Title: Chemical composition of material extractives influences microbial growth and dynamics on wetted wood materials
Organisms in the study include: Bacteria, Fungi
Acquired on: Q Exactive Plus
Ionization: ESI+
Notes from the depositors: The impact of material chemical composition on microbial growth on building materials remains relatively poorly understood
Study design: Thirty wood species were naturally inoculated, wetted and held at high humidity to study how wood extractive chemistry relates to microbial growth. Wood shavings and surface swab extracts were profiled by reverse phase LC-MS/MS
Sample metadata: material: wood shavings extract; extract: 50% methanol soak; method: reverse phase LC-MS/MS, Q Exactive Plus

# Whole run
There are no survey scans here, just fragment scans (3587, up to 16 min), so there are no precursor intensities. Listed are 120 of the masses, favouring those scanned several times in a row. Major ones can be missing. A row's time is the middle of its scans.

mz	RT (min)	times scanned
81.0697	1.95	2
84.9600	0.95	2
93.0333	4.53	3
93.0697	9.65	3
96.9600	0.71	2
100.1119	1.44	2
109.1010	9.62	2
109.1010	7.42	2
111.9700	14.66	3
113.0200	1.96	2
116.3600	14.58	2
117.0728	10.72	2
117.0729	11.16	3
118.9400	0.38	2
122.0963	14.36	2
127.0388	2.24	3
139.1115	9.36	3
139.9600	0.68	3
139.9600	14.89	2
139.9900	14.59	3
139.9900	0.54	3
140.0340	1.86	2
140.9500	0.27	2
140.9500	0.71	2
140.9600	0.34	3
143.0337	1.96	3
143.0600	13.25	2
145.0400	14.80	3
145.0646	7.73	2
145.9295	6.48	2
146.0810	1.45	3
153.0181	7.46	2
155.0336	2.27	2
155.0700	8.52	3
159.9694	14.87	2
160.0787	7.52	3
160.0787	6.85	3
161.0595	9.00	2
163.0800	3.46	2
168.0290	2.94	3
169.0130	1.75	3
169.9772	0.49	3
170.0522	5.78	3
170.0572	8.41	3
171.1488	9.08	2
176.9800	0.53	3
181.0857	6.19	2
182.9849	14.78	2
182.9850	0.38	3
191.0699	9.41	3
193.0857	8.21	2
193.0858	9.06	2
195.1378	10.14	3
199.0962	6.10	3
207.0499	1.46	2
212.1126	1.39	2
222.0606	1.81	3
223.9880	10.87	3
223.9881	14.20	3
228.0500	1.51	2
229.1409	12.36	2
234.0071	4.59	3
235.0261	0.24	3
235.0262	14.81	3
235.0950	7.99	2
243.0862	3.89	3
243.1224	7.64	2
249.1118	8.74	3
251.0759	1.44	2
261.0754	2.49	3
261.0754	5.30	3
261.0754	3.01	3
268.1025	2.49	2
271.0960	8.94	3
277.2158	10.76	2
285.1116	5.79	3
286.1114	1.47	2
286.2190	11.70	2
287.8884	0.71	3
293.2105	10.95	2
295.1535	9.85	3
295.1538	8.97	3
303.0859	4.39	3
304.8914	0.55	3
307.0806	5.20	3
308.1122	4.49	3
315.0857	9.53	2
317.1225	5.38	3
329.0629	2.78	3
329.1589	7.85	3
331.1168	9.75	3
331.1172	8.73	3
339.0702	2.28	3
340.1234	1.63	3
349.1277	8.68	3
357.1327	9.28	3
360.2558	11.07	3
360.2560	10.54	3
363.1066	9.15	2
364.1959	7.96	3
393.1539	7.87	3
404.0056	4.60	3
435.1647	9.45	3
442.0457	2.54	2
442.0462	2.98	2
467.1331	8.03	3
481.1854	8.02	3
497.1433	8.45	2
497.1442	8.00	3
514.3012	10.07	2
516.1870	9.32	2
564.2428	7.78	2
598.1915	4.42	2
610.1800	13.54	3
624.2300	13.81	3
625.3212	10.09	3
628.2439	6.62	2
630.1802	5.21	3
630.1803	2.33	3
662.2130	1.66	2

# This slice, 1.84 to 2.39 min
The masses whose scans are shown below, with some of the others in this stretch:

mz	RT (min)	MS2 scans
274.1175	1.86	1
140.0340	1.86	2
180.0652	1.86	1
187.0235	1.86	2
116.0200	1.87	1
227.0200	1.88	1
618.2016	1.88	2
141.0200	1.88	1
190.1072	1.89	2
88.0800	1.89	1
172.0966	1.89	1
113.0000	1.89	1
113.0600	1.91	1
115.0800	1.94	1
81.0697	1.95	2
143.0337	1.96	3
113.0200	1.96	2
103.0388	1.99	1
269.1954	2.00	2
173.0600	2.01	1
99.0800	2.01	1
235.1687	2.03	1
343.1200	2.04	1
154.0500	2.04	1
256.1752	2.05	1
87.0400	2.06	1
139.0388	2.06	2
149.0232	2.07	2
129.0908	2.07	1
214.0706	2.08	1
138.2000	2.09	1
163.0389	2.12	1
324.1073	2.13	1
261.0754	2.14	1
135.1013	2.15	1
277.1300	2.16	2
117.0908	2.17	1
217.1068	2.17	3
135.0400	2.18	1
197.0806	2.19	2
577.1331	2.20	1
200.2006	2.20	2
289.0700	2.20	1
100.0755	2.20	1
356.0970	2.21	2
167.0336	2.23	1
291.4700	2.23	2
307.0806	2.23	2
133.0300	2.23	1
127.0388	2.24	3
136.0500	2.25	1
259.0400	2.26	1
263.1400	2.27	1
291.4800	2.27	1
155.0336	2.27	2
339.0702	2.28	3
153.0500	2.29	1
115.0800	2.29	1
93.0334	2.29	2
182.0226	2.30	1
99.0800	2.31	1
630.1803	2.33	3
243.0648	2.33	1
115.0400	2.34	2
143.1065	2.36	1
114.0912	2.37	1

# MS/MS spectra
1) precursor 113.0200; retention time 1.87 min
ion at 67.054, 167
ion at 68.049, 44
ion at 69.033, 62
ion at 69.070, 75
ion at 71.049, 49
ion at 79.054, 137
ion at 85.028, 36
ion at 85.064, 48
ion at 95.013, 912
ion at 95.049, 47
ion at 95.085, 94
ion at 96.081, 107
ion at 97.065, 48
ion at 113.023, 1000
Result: No confident formula. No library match.

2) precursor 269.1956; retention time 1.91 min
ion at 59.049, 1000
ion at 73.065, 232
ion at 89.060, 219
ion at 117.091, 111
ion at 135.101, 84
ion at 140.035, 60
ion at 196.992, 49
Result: Ion formula C12H29O6+; adduct and structure open. (p = 0.98). Likely class: Organooxygen compounds.
Peaks:
135.101 C6H15O3+
117.091 C6H13O2+
89.060 C4H9O2+
73.065 C4H9O+
59.049 C3H7O+

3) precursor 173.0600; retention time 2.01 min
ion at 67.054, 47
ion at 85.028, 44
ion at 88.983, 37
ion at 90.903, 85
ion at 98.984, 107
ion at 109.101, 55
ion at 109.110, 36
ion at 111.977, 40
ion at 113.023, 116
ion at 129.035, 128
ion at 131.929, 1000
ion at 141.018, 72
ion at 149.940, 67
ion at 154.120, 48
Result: No confident formula. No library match.

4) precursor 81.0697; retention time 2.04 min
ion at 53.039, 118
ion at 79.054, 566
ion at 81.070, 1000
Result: Ion formula C6H9+; adduct and structure open.

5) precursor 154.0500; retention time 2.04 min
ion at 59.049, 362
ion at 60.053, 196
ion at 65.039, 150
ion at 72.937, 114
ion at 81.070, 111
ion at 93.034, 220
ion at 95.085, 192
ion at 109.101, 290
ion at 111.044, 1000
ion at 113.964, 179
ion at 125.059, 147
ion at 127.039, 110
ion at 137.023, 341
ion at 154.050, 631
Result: Ion formula C7H8NO3+; adduct and structure open. (p = 1.00). Likely class: Benzene and substituted derivatives.
Peaks:
154.050 C7H8NO3+ precursor
137.023 C7H5O3+
127.039 C6H7O3+
111.044 C6H7O2+
93.034 C6H5O+
65.039 C5H5+

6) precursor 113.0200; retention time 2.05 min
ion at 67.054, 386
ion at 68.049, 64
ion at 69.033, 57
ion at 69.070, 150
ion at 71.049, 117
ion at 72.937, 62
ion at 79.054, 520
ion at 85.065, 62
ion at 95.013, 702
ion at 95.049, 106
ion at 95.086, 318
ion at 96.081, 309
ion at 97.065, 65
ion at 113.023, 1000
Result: No confident formula. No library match.

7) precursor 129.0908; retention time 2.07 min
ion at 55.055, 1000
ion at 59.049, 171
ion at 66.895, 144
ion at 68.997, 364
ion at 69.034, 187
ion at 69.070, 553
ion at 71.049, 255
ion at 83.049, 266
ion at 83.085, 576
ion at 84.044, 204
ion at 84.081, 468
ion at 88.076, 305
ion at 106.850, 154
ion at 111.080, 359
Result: Losses from the precursor: H2O to 111.080, CH2O2 to 83.085, C2H6O to 83.049, C2H4O2 to 69.070. By mass alone: 111.080 C7H11O+, 88.076 C4H10NO+, 84.081 C5H10N+, 84.044 C4H6NO+, 83.085 C6H11+, 83.049 C5H7O+, 71.049 C4H7O+, 69.070 C5H9+, 69.034 C4H5O+, 59.049 C3H7O+, 55.055 C4H7+. Often a marker: 84.081 (lysine or pipecolate immonium), 84.044 (glutamate or glutamine fragment); isomers are possible. No confident formula. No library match.

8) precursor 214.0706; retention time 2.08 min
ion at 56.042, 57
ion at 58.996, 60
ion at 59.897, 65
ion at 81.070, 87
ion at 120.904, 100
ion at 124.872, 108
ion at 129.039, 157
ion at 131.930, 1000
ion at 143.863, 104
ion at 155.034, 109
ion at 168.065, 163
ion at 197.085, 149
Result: Tentative composition C9H12NO5+. Much of the strong signal is not assigned to this ion.

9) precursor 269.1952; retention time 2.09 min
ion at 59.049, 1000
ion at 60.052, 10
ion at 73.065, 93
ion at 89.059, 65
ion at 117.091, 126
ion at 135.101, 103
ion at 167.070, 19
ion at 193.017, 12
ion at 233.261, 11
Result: Ion formula C12H29O6+; adduct and structure open. (p = 0.98). Likely class: Organooxygen compounds.
Peaks:
135.101 C6H15O3+
117.091 C6H13O2+
89.059 C4H9O2+
73.065 C4H9O+
59.049 C3H7O+

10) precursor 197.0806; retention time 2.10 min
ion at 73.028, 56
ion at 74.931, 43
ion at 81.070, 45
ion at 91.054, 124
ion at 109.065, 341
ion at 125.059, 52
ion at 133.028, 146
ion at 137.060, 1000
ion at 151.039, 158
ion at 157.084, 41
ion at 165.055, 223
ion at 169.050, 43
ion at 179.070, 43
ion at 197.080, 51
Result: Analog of 1-(2,4-dihydroxy-5-methylphenyl)-2-(4-methylphenoxy)ethanone (Cc1ccc(OCC(=O)c2cc(C)c(O)cc2O)cc1); mass difference -76.0313, -C6H4. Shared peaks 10, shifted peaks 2. Formula C10H12O4, [M+H]+. The formula is firmer than the structure.
Peaks:
197.080 C10H13O4+ precursor
179.070 C10H11O3+
165.055 C9H9O3+
151.039 C8H7O3+
137.060 C8H9O2+
125.059 C7H9O2+
109.065 C7H9O+
91.054 C7H7+
81.070 C6H9+
73.028 C3H5O2+

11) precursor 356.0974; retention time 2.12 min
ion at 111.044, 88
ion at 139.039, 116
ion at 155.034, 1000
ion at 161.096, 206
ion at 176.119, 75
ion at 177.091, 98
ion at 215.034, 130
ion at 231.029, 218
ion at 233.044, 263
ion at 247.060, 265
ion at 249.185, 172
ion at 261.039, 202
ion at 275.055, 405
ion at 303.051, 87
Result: Ion formula C15H18NO9+; adduct and structure open. (p = 0.99).
Peaks:
275.055 C14H11O6+
261.039 C13H9O6+
247.060 C13H11O5+
233.044 C12H9O5+
231.029 C12H7O5+
215.034 C12H7O4+
177.091 C11H13O2+
161.096 C11H13O+
155.034 C7H7O4+
139.039 C7H7O3+
111.044 C6H7O2+

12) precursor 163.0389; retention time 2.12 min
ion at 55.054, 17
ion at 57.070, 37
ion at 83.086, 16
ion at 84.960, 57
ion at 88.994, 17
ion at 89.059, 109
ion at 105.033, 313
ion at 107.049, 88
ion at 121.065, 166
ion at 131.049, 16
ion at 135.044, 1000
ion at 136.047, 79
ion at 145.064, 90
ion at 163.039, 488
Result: Ion formula C9H7O3+; adduct and structure open. (p = 1.00).
Peaks:
163.039 C9H7O3+ precursor
135.044 C8H7O2+
107.049 C7H7O+
105.033 C7H5O+

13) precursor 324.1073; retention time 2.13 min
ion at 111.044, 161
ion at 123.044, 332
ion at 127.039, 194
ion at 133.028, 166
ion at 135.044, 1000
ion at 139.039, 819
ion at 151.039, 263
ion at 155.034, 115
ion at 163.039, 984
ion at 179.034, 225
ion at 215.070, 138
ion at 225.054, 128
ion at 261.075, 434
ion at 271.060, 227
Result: Ion formula C15H18NO7+; adduct and structure open. (p = 1.00).
Peaks:
271.060 C15H11O5+
261.075 C14H13O5+
225.054 C14H9O3+
215.070 C13H11O3+
179.034 C9H7O4+
163.039 C9H7O3+
155.034 C7H7O4+
151.039 C8H7O3+
139.039 C7H7O3+
135.044 C8H7O2+
133.028 C8H5O2+
127.039 C6H7O3+
123.044 C7H7O2+
111.044 C6H7O2+

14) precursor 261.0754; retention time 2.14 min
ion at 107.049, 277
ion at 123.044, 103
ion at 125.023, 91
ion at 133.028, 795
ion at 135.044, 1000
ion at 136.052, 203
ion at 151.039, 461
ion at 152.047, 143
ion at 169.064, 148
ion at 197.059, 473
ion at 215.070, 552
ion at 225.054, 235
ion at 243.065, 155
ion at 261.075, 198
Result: Ion formula C14H13O5+; adduct and structure open. (p = 1.00). Likely class: Stilbenes.
Peaks:
261.075 C14H13O5+ precursor
243.065 C14H11O4+
225.054 C14H9O3+
215.070 C13H11O3+
197.059 C13H9O2+
169.064 C12H9O+
152.047 C8H8O3+•
151.039 C8H7O3+
136.052 C8H8O2+•
135.044 C8H7O2+
133.028 C8H5O2+
125.023 C6H5O3+
123.044 C7H7O2+
107.049 C7H7O+

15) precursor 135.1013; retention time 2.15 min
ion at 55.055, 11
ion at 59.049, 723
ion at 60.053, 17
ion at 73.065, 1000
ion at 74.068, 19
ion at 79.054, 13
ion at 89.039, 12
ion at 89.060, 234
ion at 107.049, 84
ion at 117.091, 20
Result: Likely 2-(2-Ethoxyethoxy)ethanol, CCOCCOCCO (C6H14O3, [M+H]+). (p = 0.79). Likely class: Organooxygen compounds.
Peaks:
89.060 C4H9O2+
73.065 C4H9O+ (*CCOCC)
59.049 C3H7O+
Candidates for C6H14O3 [M+H]+, with the chance of each:
2-(2-Ethoxyethoxy)ethanol, CCOCCOCCO 79%
none of these 21%

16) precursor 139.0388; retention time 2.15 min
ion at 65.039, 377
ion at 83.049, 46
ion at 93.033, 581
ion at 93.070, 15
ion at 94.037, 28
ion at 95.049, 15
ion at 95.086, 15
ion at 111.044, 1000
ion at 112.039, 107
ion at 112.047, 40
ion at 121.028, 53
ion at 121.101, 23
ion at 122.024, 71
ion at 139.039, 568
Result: Ion formula C7H7O3+; adduct and structure open. (p = 1.00).
Peaks:
139.039 C7H7O3+ precursor
121.028 C7H5O2+
111.044 C6H7O2+
93.033 C6H5O+
83.049 C5H7O+
65.039 C5H5+

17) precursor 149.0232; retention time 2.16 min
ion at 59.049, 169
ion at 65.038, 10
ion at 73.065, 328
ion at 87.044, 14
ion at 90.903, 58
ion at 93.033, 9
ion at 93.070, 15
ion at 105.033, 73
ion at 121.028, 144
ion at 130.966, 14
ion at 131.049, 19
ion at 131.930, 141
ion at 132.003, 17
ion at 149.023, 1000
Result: Tentative composition C8H5O3+. May be an in-source fragment.

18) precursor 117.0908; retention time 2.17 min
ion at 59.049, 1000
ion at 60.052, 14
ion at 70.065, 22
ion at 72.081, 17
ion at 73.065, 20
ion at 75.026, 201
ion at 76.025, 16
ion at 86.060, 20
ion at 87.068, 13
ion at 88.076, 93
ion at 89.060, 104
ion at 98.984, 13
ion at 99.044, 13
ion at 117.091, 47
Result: Ion formula C6H13O2+; adduct and structure open. (p = 0.99).
Peaks:
117.091 C6H13O2+ precursor
89.060 C4H9O2+
59.049 C3H7O+

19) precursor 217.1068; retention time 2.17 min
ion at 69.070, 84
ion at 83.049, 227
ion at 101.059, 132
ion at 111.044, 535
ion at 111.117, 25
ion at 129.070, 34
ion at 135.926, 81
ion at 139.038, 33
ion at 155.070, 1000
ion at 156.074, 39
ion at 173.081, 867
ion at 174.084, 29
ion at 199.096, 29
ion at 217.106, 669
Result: [M+H]+ of C10H16O5; best candidate, uncertain: Lactone G (AA-DEG), O=C1CCCCC(=O)OCCOCCO1. (p = 0.61).
Peaks:
217.106 C10H17O5+ precursor
173.081 C8H13O4+
155.070 C8H11O3+
111.044 C6H7O2+
101.059 C5H9O2+
83.049 C5H7O+
69.070 C5H9+
Candidates for C10H16O5 [M+H]+, with the chance of each:
Lactone G (AA-DEG), O=C1CCCCC(=O)OCCOCCO1 61%
none of these 39%

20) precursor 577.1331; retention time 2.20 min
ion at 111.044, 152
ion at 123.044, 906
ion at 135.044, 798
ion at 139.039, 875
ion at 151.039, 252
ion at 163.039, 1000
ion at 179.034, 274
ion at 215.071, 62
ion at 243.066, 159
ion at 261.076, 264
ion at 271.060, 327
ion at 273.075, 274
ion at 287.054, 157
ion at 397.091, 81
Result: Ion formula C30H25O12+; adduct and structure open. (p = 0.99).
Peaks:
397.091 C21H17O8+
287.054 C15H11O6+
273.075 C15H13O5+
271.060 C15H11O5+
261.076 C14H13O5+
243.066 C14H11O4+
215.071 C13H11O3+
179.034 C9H7O4+
163.039 C9H7O3+
151.039 C8H7O3+
139.039 C7H7O3+
135.044 C8H7O2+
123.044 C7H7O2+
111.044 C6H7O2+

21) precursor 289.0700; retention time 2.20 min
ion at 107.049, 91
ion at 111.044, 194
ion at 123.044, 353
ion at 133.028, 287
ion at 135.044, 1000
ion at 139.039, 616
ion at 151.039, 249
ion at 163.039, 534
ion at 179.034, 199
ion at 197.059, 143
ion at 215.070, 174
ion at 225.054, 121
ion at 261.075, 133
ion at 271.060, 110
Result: Ion formula C15H13O6+; adduct and structure open. (p = 1.00).
Peaks:
271.060 C15H11O5+
261.075 C14H13O5+
225.054 C14H9O3+
215.070 C13H11O3+
197.059 C13H9O2+
179.034 C9H7O4+
163.039 C9H7O3+
151.039 C8H7O3+
139.039 C7H7O3+
135.044 C8H7O2+
133.028 C8H5O2+
123.044 C7H7O2+
111.044 C6H7O2+
107.049 C7H7O+

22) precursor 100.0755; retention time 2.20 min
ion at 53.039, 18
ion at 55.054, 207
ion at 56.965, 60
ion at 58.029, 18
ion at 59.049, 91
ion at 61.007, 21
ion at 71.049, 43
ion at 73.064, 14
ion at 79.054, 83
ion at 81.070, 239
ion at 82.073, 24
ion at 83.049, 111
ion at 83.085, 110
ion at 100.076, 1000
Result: Ion formula C5H10NO+; adduct and structure open.

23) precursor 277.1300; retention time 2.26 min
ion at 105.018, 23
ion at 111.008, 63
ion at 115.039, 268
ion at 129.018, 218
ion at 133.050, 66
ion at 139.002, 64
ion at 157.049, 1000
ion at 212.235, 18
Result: By mass alone: 157.049 C7H9O4+, 133.050 C5H9O4+, 129.018 C5H5O4+, 115.039 C5H7O3+. No confident formula. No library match.

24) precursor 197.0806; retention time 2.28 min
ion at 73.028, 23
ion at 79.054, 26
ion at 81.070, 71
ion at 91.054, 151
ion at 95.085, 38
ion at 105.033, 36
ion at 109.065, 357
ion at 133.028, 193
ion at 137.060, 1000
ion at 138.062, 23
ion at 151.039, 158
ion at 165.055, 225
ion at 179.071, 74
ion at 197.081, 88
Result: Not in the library, but it fragments like 1-(2,4-dihydroxy-5-methylphenyl)-2-(4-methylphenoxy)ethanone (Cc1ccc(OCC(=O)c2cc(C)c(O)cc2O)cc1) offset by -76.0313 = -C6H4. (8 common, 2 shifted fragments) That gives C10H12O4 ([M+H]+). The formula is firmer than the structure.
Peaks:
197.081 C10H13O4+ precursor
179.071 C10H11O3+
165.055 C9H9O3+
151.039 C8H7O3+
137.060 C8H9O2+
109.065 C7H9O+
91.054 C7H7+
81.070 C6H9+
79.054 C6H7+
73.028 C3H5O2+

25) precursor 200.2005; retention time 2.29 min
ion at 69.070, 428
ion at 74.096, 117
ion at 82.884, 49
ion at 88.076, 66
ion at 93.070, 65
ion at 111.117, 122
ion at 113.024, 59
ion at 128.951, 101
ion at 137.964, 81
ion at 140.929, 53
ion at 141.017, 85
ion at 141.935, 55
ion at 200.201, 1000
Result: Likely formula C12H25NO ([M+H]+, ion C12H26NO+). (p = 0.72).
Peaks:
200.201 C12H26NO+ precursor
111.117 C8H15+
93.070 C7H9+
88.076 C4H10NO+
74.096 C4H12N+
69.070 C5H9+

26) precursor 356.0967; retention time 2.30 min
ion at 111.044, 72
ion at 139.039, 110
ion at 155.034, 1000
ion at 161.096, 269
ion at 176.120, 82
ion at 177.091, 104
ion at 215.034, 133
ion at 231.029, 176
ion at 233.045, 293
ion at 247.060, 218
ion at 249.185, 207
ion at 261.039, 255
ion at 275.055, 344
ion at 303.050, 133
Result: Likely formula C15H14O9 ([M+NH4]+, ion C15H18NO9+). (p = 0.99).
Peaks:
303.050 C15H11O7+
275.055 C14H11O6+
261.039 C13H9O6+
247.060 C13H11O5+
233.045 C12H9O5+
231.029 C12H7O5+
215.034 C12H7O4+
177.091 C11H13O2+
161.096 C11H13O+
155.034 C7H7O4+
139.039 C7H7O3+
111.044 C6H7O2+

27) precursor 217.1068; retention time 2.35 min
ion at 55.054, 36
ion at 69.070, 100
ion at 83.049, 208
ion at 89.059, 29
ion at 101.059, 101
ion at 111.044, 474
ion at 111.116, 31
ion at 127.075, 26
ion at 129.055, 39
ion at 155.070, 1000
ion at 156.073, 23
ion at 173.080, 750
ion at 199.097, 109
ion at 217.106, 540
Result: [M+H]+ of C10H16O5; best candidate, uncertain: Lactone G (AA-DEG), O=C1CCCCC(=O)OCCOCCO1. (p = 0.62).
Peaks:
217.106 C10H17O5+ precursor
199.097 C10H15O4+
173.080 C8H13O4+
155.070 C8H11O3+
111.044 C6H7O2+
101.059 C5H9O2+
83.049 C5H7O+
69.070 C5H9+
Candidates for C10H16O5 [M+H]+, with the chance of each:
Lactone G (AA-DEG), O=C1CCCCC(=O)OCCOCCO1 62%
none of these 38%

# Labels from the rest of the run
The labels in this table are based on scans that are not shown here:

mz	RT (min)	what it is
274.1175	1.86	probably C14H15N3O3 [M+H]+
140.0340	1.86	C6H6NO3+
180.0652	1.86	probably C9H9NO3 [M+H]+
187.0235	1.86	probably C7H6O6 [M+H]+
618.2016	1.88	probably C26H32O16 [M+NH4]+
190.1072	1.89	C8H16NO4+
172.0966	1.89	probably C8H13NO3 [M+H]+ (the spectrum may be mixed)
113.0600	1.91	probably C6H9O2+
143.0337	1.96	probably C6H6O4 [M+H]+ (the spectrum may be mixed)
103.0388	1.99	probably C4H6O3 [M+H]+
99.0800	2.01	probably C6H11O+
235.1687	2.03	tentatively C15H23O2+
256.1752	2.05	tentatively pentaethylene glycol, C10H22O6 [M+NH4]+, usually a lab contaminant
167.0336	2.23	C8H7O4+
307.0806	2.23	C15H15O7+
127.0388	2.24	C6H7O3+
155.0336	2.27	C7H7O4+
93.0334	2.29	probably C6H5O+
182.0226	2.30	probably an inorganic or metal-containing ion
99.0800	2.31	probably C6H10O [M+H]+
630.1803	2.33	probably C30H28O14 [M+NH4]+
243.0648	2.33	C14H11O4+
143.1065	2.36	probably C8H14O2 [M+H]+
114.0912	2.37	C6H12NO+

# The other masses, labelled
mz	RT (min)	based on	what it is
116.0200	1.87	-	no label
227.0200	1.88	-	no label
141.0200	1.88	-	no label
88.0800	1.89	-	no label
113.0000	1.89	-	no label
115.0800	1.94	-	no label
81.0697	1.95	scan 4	probably C6H9+
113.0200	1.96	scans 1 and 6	no label
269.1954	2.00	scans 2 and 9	C12H29O6+
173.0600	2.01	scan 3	no label
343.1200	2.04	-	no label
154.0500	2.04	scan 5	C7H8NO3+
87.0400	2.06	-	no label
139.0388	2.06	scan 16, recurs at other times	C7H7O3+ (perhaps background, or a peak's tail)
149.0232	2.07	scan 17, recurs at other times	tentatively C8H5O3+ (perhaps background, or a peak's tail)
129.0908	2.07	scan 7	no label
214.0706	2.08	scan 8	tentatively C9H12NO5+ (the spectrum may be mixed)
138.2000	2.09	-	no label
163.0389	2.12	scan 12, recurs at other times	C9H7O3+ (perhaps background, or a peak's tail)
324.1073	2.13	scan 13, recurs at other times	C15H18NO7+ (perhaps background, or a peak's tail)
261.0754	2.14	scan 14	C14H13O5+
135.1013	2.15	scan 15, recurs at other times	likely 2-(2-Ethoxyethoxy)ethanol, C6H14O3 [M+H]+, usually a lab contaminant (perhaps background, or a peak's tail)
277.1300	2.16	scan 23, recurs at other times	no label (perhaps background, or a peak's tail)
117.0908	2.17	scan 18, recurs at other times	C6H13O2+ (perhaps background, or a peak's tail)
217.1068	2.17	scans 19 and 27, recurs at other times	tentatively Lactone G (AA-DEG), C10H16O5 [M+H]+, usually a lab contaminant (perhaps background, or a peak's tail)
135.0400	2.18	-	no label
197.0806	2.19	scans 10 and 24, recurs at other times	probably C10H12O4 [M+H]+ (perhaps background, or a peak's tail)
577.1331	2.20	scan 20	C30H25O12+
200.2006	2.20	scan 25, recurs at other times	probably C12H25NO [M+H]+ (perhaps background, or a peak's tail)
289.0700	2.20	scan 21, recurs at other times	C15H13O6+ (perhaps background, or a peak's tail)
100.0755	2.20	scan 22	probably C5H10NO+
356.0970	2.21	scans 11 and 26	probably C15H14O9 [M+NH4]+
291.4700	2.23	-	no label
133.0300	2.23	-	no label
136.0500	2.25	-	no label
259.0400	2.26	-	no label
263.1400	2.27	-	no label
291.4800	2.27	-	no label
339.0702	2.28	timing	probably [M+H]+ of the molecule that gives 356.0970 (C15H14O9)
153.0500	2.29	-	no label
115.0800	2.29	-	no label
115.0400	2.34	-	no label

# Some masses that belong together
- At 2.21 min, 2 masses probably come from one molecule, C15H14O9: 356.0970 [M+NH4]+ and 339.0702 [M+H]+.